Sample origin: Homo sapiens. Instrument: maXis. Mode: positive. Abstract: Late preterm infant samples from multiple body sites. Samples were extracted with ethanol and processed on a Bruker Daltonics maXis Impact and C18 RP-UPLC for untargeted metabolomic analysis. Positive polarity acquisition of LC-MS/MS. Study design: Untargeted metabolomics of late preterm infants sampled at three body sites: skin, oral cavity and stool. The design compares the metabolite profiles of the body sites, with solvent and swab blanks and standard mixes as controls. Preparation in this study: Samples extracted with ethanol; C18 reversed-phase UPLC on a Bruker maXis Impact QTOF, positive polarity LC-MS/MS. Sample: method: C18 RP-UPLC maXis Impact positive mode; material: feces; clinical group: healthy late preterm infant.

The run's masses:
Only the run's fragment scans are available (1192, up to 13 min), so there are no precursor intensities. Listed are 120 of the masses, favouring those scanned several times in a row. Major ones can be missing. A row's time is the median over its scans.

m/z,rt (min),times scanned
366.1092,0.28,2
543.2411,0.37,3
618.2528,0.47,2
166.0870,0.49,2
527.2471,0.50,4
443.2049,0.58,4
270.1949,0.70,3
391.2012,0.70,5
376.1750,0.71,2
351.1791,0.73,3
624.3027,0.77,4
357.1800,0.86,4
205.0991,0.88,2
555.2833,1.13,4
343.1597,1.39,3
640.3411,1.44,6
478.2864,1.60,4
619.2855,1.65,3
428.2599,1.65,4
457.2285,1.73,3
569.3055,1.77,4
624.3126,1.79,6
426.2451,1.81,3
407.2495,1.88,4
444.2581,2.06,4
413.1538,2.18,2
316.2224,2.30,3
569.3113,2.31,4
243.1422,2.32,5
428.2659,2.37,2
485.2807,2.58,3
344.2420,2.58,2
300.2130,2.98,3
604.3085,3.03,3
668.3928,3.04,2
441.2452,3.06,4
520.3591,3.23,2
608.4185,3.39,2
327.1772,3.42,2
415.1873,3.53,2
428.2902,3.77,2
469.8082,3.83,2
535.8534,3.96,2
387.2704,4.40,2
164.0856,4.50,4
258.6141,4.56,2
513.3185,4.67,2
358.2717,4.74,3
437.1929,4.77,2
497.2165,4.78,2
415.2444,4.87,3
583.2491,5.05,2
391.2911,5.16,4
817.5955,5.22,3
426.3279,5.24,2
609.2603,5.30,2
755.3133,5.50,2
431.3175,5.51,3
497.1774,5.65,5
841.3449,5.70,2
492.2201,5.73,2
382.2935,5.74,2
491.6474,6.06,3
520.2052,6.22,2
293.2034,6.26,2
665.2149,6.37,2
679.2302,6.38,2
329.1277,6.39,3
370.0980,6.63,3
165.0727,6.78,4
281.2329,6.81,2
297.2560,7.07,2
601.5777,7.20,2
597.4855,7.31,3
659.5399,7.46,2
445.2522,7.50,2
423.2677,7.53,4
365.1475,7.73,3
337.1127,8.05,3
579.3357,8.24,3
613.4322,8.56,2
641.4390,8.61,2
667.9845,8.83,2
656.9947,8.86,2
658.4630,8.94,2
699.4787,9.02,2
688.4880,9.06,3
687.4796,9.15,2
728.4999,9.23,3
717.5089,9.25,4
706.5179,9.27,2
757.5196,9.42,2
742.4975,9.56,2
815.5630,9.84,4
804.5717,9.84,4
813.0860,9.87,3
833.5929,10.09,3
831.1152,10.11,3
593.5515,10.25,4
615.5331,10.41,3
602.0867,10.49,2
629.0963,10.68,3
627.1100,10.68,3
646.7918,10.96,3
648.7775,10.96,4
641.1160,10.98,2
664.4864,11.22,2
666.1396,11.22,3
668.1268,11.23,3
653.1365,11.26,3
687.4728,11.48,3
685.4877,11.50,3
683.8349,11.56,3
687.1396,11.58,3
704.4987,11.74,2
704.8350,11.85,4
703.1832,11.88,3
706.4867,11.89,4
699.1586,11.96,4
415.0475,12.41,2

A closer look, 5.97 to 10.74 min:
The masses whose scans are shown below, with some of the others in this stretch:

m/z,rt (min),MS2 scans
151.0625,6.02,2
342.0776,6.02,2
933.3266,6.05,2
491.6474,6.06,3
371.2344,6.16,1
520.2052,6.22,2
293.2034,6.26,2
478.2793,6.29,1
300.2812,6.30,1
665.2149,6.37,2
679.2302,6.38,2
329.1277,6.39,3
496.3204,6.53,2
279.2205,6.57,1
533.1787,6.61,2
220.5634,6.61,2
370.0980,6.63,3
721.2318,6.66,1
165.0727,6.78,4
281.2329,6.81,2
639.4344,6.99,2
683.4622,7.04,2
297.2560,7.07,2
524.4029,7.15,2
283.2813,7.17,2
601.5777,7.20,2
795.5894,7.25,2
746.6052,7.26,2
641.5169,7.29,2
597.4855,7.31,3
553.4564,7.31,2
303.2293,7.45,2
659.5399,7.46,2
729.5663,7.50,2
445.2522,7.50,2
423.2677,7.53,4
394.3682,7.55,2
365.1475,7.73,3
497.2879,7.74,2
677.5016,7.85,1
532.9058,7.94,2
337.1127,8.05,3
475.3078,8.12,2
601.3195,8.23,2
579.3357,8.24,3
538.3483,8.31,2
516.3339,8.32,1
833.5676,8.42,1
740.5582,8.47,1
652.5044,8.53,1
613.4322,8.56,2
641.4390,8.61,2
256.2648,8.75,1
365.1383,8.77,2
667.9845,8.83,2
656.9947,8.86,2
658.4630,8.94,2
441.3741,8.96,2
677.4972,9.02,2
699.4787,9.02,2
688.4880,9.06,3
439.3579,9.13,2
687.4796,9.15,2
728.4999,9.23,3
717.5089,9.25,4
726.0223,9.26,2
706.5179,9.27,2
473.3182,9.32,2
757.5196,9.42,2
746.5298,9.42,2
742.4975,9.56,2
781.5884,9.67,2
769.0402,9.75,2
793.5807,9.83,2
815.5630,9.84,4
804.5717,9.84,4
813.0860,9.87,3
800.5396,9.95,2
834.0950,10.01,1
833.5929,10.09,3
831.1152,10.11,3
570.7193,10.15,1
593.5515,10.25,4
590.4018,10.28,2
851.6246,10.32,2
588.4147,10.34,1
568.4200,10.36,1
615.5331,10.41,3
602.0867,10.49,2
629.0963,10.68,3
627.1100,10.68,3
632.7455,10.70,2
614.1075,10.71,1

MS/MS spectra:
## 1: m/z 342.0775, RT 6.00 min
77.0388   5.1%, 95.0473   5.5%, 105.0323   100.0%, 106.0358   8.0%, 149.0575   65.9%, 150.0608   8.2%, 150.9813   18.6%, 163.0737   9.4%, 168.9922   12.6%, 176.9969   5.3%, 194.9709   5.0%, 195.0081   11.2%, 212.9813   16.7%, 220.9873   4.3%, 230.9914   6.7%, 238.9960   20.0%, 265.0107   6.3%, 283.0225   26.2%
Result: Reads as calcium adduct ion (CaC17H19N2OCl+).

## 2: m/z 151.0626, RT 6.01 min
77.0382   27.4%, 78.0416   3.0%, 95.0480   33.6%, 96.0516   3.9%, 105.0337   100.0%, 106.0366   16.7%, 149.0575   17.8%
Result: Likely formula C6H6N4O ([M+H]+, ion C6H7N4O+).

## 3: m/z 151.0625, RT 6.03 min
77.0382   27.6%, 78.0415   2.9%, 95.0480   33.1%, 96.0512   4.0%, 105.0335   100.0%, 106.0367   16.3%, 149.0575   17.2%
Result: Likely formula C6H6N4O ([M+H]+, ion C6H7N4O+).

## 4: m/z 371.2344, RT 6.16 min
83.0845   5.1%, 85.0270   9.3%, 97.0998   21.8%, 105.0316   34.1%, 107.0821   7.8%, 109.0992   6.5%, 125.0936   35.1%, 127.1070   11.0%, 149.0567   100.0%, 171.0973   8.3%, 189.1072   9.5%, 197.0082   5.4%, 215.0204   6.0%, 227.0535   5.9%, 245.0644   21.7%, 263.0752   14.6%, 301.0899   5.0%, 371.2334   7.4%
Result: Fragments with one fitting formula: 97.0998 C7H13+, 83.0845 C6H11+. No confident formula. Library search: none.

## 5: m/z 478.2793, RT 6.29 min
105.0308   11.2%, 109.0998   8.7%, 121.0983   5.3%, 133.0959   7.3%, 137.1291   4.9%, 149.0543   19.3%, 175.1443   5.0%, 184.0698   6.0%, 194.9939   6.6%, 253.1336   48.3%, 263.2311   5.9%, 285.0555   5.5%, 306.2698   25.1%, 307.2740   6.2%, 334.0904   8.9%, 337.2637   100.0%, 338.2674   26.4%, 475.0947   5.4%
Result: Losses from the precursor: C2H8NO4P to 337.2637. Fragments with one fitting formula: 133.0959 C5H13N2O2+. No confident formula. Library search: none.

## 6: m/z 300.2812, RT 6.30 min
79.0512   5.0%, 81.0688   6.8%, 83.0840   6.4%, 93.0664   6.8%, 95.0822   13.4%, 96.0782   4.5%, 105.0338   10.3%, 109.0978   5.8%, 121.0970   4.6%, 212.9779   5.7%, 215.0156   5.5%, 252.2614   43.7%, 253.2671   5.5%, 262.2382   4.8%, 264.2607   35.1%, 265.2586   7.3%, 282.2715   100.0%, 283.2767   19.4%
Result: Losses from the precursor: H2O to 282.2715, 2 H2O to 264.2607. Fragments with one fitting formula: 83.0840 C6H11+. No confident formula. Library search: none.

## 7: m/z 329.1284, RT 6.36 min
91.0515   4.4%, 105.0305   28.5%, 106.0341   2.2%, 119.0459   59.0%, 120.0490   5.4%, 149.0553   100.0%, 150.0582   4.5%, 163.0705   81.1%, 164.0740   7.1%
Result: Candidate ion formulas, none certain: C13H21N4O4S+ 0.12. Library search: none.

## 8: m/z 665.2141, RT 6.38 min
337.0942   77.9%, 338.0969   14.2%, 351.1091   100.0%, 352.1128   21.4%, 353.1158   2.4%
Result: Candidate ion formulas, none certain: C31H37O16+ 0.09. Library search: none.

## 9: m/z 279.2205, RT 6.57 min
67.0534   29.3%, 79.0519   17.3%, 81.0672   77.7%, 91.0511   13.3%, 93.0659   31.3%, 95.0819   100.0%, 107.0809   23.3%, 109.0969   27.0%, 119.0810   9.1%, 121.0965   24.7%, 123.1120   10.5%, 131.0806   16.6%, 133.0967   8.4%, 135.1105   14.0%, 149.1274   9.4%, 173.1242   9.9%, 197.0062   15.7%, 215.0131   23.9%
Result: No confident formula. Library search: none.

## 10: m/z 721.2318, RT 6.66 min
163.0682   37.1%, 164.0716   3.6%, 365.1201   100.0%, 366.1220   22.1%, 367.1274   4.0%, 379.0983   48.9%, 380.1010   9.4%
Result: Best ion formula, uncertain: C32H42NaO17+.

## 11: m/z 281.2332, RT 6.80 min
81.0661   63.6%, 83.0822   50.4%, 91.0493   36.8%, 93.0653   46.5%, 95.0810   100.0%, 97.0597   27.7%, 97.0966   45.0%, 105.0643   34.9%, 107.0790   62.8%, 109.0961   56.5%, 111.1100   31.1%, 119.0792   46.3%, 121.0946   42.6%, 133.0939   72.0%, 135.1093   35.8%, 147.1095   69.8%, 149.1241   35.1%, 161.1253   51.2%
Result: No confident formula. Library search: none.

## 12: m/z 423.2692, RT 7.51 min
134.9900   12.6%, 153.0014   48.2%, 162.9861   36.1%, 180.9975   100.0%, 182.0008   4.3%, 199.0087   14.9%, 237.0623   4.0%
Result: Candidate ion formulas, none certain: C23H39N2O3S+ 0.15. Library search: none.

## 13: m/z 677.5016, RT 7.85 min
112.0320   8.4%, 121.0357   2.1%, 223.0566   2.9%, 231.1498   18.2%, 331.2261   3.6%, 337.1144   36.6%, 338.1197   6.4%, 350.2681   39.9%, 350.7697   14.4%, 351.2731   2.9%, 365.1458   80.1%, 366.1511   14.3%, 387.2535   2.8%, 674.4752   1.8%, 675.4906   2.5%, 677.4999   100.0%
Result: Best ion formula, uncertain: C38H70NaO8+. Another ion of the same compound would help confirm this. Much of the strong signal is not assigned to this ion.

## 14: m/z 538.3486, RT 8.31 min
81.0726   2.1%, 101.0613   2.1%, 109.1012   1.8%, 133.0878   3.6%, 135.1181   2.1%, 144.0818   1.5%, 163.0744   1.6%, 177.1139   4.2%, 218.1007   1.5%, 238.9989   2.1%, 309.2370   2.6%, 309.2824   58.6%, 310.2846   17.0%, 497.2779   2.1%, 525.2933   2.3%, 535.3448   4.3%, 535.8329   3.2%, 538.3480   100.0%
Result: Candidate ion formulas, none certain: C26H53NO8P+ 0.13. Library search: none.

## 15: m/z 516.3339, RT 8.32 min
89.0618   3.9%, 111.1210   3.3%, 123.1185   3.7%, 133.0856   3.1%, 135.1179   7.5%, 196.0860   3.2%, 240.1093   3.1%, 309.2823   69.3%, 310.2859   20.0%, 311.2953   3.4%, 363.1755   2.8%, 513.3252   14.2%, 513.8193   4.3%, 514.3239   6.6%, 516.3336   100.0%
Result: Fragments with one fitting formula: 135.1179 C10H15+, 123.1185 C9H15+, 89.0618 C4H9O2+. No confident formula. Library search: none.

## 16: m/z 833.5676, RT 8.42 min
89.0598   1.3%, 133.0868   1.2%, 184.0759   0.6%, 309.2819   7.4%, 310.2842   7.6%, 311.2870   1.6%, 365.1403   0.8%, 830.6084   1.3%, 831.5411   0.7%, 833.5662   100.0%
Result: Best ion formula, uncertain: C42H82NaO14+. Another ion of the same compound would help confirm this.
Annotated peaks:
  89.0598 C4H9O2+
  133.0868 C6H13O3+
  309.2819 C20H37O2+
  833.5662 C42H82NaO14+ (precursor)

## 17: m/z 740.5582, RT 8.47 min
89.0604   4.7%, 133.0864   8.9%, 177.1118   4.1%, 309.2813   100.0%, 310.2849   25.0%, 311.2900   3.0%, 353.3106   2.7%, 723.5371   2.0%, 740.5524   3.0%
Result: Likely formula C38H74O12 ([M+NH4]+, ion C38H78NO12+). A better scan would help confirm this.
Chance of each structure for C38H74O12 [M+NH4]+:
  CCCCCCCCC=CCCCCCCCC(=O)OCCOCCOCCOCCOCCOCCOCCOCCOCCOCCO (in silico), p=0.16
  not listed, p=0.84
Annotated peaks:
  89.0604 C4H9O2+
  133.0864 C6H13O3+
  177.1118 C8H17O4+
  309.2813 C20H37O2+
  740.5524 C38H78NO12+ (precursor)

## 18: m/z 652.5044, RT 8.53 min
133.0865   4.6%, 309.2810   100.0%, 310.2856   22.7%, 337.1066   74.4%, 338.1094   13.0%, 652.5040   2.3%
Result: [M+NH4]+ of C34H66O10; a weak lead is CCCCCCCCC=CCCCCCCCC(=O)OCCOCCOCCOCCOCCOCCOCCOCCO or something close to it.

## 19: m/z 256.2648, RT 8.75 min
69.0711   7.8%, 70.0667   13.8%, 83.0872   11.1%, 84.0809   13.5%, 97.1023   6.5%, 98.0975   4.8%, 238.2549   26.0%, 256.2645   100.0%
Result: The ion is C16H34NO+.
Annotated peaks:
  69.0711 C5H9+
  70.0667 C4H8N+
  83.0872 C6H11+
  84.0809 C5H10N+
  97.1023 C7H13+
  98.0975 C6H12N+
  238.2549 C16H32N+ loss of H2O
  256.2645 C16H34NO+ (precursor)

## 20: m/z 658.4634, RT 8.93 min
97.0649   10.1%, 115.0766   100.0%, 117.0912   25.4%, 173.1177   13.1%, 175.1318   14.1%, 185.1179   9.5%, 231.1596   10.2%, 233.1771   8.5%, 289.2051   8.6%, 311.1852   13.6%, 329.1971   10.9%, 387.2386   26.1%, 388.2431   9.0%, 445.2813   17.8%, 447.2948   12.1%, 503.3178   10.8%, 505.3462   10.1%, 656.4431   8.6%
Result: No confident formula. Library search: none.

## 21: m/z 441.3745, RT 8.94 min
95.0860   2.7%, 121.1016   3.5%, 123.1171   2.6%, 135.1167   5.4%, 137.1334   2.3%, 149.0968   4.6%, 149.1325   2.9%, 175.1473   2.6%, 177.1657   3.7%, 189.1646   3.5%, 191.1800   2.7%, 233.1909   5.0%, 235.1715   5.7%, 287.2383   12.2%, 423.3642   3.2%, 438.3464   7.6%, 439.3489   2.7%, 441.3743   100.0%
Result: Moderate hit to 11-oxo-alpha-amyrin, C12CCC3(C)C(C(=O)C=C4C5C(C)C(C)CCC5(C)CCC43C)C1(C)CCC(O)C2(C)C; C30H48O2 as [M+H]+. The formula is firmer than the structure.
Annotated peaks:
  95.0860 C7H11+
  121.1016 C9H13+
  123.1171 C9H15+
  135.1167 C10H15+
  137.1334 C10H17+
  149.0968 C10H13O+
  149.1325 C11H17+
  175.1473 C13H19+
  177.1657 C13H21+
  189.1646 C14H21+
  191.1800 C14H23+
  233.1909 C16H25O+
  235.1715 C15H23O2+
  287.2383 C20H31O+
  423.3642 C30H47O+ loss of H2O
  441.3743 C30H49O2+ (precursor)

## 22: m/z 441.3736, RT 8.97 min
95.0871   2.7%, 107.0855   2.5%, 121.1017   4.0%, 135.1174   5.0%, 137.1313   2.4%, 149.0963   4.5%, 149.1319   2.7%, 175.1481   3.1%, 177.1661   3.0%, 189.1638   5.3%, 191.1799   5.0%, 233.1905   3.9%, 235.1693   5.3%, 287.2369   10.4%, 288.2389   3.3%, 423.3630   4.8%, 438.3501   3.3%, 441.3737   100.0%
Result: Formula C30H48O2, ion [M+H]+. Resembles 11-oxo-alpha-amyrin (CC1CCC2(C)CCC3(C)C(=CC(=O)C4C5(C)CCC(O)C(C)(C)C5CCC43C)C2C1C) but not peak for peak; possibly an isomer.
Annotated peaks:
  95.0871 C7H11+
  107.0855 C8H11+
  121.1017 C9H13+
  135.1174 C10H15+
  137.1313 C10H17+
  149.0963 C10H13O+
  149.1319 C11H17+
  175.1481 C13H19+
  177.1661 C13H21+
  189.1638 C14H21+
  191.1799 C14H23+
  233.1905 C16H25O+
  235.1693 C15H23O2+
  287.2369 C20H31O+
  423.3630 C30H47O+ loss of H2O
  441.3737 C30H49O2+ (precursor)

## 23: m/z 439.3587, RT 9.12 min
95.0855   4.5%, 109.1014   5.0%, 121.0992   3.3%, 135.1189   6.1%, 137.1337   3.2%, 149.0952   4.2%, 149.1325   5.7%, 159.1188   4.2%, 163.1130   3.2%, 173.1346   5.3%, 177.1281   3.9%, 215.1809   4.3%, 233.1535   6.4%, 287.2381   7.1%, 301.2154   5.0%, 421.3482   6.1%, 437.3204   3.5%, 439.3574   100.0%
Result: The ion is C30H47O2+.
Annotated peaks:
  95.0855 C7H11+
  109.1014 C8H13+
  135.1189 C10H15+
  137.1337 C10H17+
  149.0952 C10H13O+
  149.1325 C11H17+
  159.1188 C12H15+
  163.1130 C11H15O+
  173.1346 C13H17+
  177.1281 C12H17O+
  215.1809 C16H23+
  233.1535 C15H21O2+
  287.2381 C20H31O+
  301.2154 C20H29O2+
  421.3482 C30H45O+ loss of H2O
  439.3574 C30H47O2+ (precursor)

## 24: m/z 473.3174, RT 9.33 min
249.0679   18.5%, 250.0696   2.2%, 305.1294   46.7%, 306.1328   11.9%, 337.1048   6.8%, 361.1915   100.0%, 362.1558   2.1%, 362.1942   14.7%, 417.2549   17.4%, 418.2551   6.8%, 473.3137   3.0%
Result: Likely formula C29H45O3P ([M+H]+, ion C29H46O3P+).
Chance of each structure for C29H45O3P [M+H]+:
  CC(C)(C)c1ccc(OP(C)(=O)Oc2ccc(C(C)(C)C)cc2C(C)(C)C)c(C(C)(C)C)c1, p=0.25
  bis(2,4-ditert-butylphenyl) methyl phosphite, COP(Oc1ccc(C(C)(C)C)cc1C(C)(C)C)Oc1ccc(C(C)(C)C)cc1C(C)(C)C, p=0.14
  Cc1cc(C(C)(C)C)c(OP(O)Oc2ccc(C(C)(C)C)cc2C(C)(C)C)c(C(C)(C)C)c1, p=0.11
  not listed, p=0.50
Annotated peaks:
  305.1294 C17H22O3P+
  361.1915 C21H30O3P+
  417.2549 C25H38O3P+ loss of C4H8
  473.3137 C29H46O3P+ (precursor)

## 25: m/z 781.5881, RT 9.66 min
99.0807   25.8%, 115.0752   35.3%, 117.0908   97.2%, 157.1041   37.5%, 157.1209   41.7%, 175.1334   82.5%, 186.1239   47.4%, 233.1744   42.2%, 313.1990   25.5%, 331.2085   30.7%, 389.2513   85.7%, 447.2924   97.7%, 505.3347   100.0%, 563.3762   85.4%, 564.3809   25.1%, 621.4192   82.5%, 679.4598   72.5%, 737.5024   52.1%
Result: Best ion formula, uncertain: C44H82N2O7P+. Another ion of the same compound would help confirm this.
Annotated peaks:
  99.0807 C6H11O+
  115.0752 C6H11O2+
  117.0908 C6H13O2+
  157.1209 C9H17O2+
  175.1334 C9H19O3+
  233.1744 C12H25O4+
  447.2924 C23H44O6P+
  505.3347 C26H50O7P+

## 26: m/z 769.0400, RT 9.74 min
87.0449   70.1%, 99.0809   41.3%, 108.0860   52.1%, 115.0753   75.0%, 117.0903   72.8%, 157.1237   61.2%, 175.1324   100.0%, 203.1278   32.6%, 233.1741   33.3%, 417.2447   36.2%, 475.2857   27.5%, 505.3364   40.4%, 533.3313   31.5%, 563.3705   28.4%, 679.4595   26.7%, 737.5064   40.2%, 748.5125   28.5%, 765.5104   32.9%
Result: Fragments with one fitting formula: 87.0449 C4H7O2+. No confident formula. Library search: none.

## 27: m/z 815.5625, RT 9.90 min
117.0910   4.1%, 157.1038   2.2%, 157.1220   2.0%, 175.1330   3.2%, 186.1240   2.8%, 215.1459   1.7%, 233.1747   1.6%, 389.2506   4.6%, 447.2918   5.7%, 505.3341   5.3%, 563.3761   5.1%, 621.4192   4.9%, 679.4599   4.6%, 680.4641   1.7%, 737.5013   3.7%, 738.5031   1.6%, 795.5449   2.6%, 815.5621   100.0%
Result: The ion is C46H81NaO8P+. Another ion of the same compound would help confirm this.
Annotated peaks:
  117.0910 C6H13O2+
  157.1220 C9H17O2+
  175.1330 C9H19O3+
  215.1459 C15H19O+
  233.1747 C12H25O4+
  815.5621 C46H81NaO8P+ (precursor)

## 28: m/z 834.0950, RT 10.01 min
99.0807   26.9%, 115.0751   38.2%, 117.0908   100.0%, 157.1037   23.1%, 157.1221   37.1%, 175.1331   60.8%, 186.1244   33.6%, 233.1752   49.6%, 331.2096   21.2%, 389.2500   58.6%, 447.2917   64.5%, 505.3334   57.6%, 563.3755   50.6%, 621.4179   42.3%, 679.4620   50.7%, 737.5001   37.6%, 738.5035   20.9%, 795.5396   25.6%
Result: No confident formula. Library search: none.

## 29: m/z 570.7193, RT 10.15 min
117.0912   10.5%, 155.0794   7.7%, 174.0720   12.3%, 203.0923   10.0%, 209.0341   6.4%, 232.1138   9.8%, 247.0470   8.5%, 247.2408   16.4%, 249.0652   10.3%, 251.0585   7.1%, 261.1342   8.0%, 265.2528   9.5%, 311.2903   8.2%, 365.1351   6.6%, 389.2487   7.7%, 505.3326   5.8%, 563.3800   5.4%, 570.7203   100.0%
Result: No confident formula. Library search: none.

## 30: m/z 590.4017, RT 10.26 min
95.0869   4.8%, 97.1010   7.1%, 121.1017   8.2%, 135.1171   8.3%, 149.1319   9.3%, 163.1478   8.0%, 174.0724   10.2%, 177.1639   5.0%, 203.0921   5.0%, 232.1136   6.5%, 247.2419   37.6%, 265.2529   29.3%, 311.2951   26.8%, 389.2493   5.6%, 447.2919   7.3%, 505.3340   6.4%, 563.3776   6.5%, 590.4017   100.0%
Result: Fragments with one fitting formula: 97.1010 C7H13+, 95.0869 C7H11+. No confident formula. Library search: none.

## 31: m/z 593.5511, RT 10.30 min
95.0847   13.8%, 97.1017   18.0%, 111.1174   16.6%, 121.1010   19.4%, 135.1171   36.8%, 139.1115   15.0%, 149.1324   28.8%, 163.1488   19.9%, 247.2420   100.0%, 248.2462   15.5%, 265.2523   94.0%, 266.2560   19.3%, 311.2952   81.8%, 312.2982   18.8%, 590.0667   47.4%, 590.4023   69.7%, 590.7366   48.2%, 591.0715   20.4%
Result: The ion is C38H73O4+. Class: Fatty Acyls. A better scan would help confirm this.
Annotated peaks:
  95.0847 C7H11+
  97.1017 C7H13+
  111.1174 C8H15+
  121.1010 C9H13+
  135.1171 C10H15+
  139.1115 C9H15O+
  149.1324 C11H17+
  163.1488 C12H19+
  247.2420 C18H31+
  265.2523 C18H33O+
  311.2952 C20H39O2+

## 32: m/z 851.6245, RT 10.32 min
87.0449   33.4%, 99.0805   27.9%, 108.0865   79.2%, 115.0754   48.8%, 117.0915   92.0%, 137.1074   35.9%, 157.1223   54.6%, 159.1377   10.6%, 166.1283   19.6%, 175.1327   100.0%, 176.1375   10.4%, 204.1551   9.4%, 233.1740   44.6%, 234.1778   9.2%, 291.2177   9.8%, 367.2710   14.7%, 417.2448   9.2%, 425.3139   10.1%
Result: Fragments with one fitting formula: 87.0449 C4H7O2+. No confident formula. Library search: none.

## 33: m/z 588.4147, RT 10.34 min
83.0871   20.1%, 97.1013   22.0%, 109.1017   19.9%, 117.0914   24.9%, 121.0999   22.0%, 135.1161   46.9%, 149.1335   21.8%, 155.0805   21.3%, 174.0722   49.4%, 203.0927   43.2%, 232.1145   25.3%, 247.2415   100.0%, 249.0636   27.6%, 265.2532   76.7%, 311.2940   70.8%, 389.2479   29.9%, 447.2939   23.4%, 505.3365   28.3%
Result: Fragments with one fitting formula: 149.1335 C11H17+, 97.1013 C7H13+, 83.0871 C6H11+. No confident formula. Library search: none.

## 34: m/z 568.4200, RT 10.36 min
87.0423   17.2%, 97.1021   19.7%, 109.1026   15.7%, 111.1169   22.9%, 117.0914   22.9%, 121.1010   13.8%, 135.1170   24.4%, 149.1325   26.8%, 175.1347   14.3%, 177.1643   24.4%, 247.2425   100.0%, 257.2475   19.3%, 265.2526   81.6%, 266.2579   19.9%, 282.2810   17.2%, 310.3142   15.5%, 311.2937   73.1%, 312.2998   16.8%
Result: Candidate ion formulas, none certain: C32H58NO7+ 0.52; C36H58NO2S+ 0.11. Under C32H58NO7+: fragment formulas: 311.2937 C20H39O2+, 310.3142 C20H40NO+, 282.2810 C18H36NO+, 265.2526 C18H33O+, 257.2475 C16H33O2+, 247.2425 C18H31+, 177.1643 C13H21+, 175.1347 C9H19O3+, 149.1325 C11H17+, 135.1170 C10H15+, 121.1010 C9H13+, 117.0914 C6H13O2+, 111.1169 C8H15+, 109.1026 C8H13+, 97.1021 C7H13+, 87.0423 C4H7O2+. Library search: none.

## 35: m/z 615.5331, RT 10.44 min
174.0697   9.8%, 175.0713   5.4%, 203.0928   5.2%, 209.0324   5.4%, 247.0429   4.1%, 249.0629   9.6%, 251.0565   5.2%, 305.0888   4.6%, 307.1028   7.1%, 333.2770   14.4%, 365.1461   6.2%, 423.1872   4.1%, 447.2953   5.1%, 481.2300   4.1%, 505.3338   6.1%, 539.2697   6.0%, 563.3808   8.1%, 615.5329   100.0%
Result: The ion is C38H72NaO4+. A better scan would help confirm this.

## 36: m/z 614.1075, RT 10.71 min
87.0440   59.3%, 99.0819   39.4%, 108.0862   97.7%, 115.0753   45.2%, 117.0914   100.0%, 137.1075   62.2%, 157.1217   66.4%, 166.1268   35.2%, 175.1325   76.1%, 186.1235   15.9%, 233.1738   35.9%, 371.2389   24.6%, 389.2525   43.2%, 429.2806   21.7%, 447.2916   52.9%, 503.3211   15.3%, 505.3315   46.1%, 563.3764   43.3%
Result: Fragments with one fitting formula: 87.0440 C4H7O2+. No confident formula. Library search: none.

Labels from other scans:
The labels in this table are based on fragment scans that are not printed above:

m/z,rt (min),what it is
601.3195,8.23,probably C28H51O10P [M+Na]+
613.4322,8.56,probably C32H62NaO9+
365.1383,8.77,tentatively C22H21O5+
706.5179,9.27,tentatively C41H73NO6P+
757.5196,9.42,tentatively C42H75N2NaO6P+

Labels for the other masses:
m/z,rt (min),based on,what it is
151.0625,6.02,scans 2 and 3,probably C6H6N4O [M+H]+
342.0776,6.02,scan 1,probably a calcium adduct ion
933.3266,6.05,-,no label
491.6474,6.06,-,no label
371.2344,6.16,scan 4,no label
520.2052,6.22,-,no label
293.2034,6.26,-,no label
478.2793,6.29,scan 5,no label
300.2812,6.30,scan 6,no label
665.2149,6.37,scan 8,no label
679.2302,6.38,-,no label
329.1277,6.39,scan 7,no label
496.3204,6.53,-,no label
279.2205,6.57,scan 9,no label
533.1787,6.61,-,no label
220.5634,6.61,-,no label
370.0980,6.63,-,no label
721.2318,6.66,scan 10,tentatively C32H42NaO17+
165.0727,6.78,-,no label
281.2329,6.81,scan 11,no label
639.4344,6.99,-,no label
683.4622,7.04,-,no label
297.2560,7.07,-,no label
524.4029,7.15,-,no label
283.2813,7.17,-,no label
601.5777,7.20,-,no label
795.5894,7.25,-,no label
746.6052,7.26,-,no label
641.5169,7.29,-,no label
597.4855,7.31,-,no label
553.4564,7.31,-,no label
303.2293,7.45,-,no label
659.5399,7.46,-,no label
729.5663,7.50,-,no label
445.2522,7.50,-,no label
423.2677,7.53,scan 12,no label
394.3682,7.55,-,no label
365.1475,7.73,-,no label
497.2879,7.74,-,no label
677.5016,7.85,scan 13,tentatively C38H70NaO8+ (the spectrum may be mixed)
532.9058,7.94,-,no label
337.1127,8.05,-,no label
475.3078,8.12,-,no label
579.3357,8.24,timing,probably [M+H]+ of the molecule that gives 601.3195 (C28H51O10P)
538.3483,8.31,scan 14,no label
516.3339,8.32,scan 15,no label
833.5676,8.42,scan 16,tentatively C42H82NaO14+
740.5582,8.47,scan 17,probably C38H74O12 [M+NH4]+
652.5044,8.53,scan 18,"tentatively CCCCCCCCC=CCCCCCCCC(=O)OCCOCCOCCOCCOCCOCCOCCOCCO or an isomer, C34H66O10 [M+NH4]+, usually a lab contaminant"
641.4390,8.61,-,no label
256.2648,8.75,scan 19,C16H34NO+
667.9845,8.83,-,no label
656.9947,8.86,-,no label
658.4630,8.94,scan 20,no label
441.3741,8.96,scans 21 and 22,"tentatively 11-oxo-alpha-amyrin or an isomer, C30H48O2 [M+H]+"
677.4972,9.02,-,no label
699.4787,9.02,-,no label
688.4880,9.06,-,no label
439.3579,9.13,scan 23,C30H47O2+
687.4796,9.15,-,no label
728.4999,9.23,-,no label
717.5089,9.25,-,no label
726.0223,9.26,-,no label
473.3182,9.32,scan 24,probably C29H45O3P [M+H]+
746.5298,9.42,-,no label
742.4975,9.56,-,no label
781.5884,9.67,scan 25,tentatively C44H82N2O7P+
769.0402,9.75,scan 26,no label
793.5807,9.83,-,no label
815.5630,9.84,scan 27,probably C46H81NaO8P+
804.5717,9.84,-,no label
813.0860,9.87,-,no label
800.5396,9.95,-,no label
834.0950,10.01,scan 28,no label
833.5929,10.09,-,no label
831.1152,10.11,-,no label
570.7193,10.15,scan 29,no label
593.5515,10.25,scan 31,probably C38H73O4+
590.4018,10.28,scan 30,no label
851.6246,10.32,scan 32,no label
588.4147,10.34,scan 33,no label
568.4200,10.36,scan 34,no label
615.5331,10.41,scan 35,probably C38H72NaO4+
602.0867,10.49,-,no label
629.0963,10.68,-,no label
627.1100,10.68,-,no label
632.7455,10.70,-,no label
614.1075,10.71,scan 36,no label

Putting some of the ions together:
- At 8.23 min, 2 masses probably come from one molecule, C28H51O10P: 601.3195 [M+Na]+ and 579.3357 [M+H]+.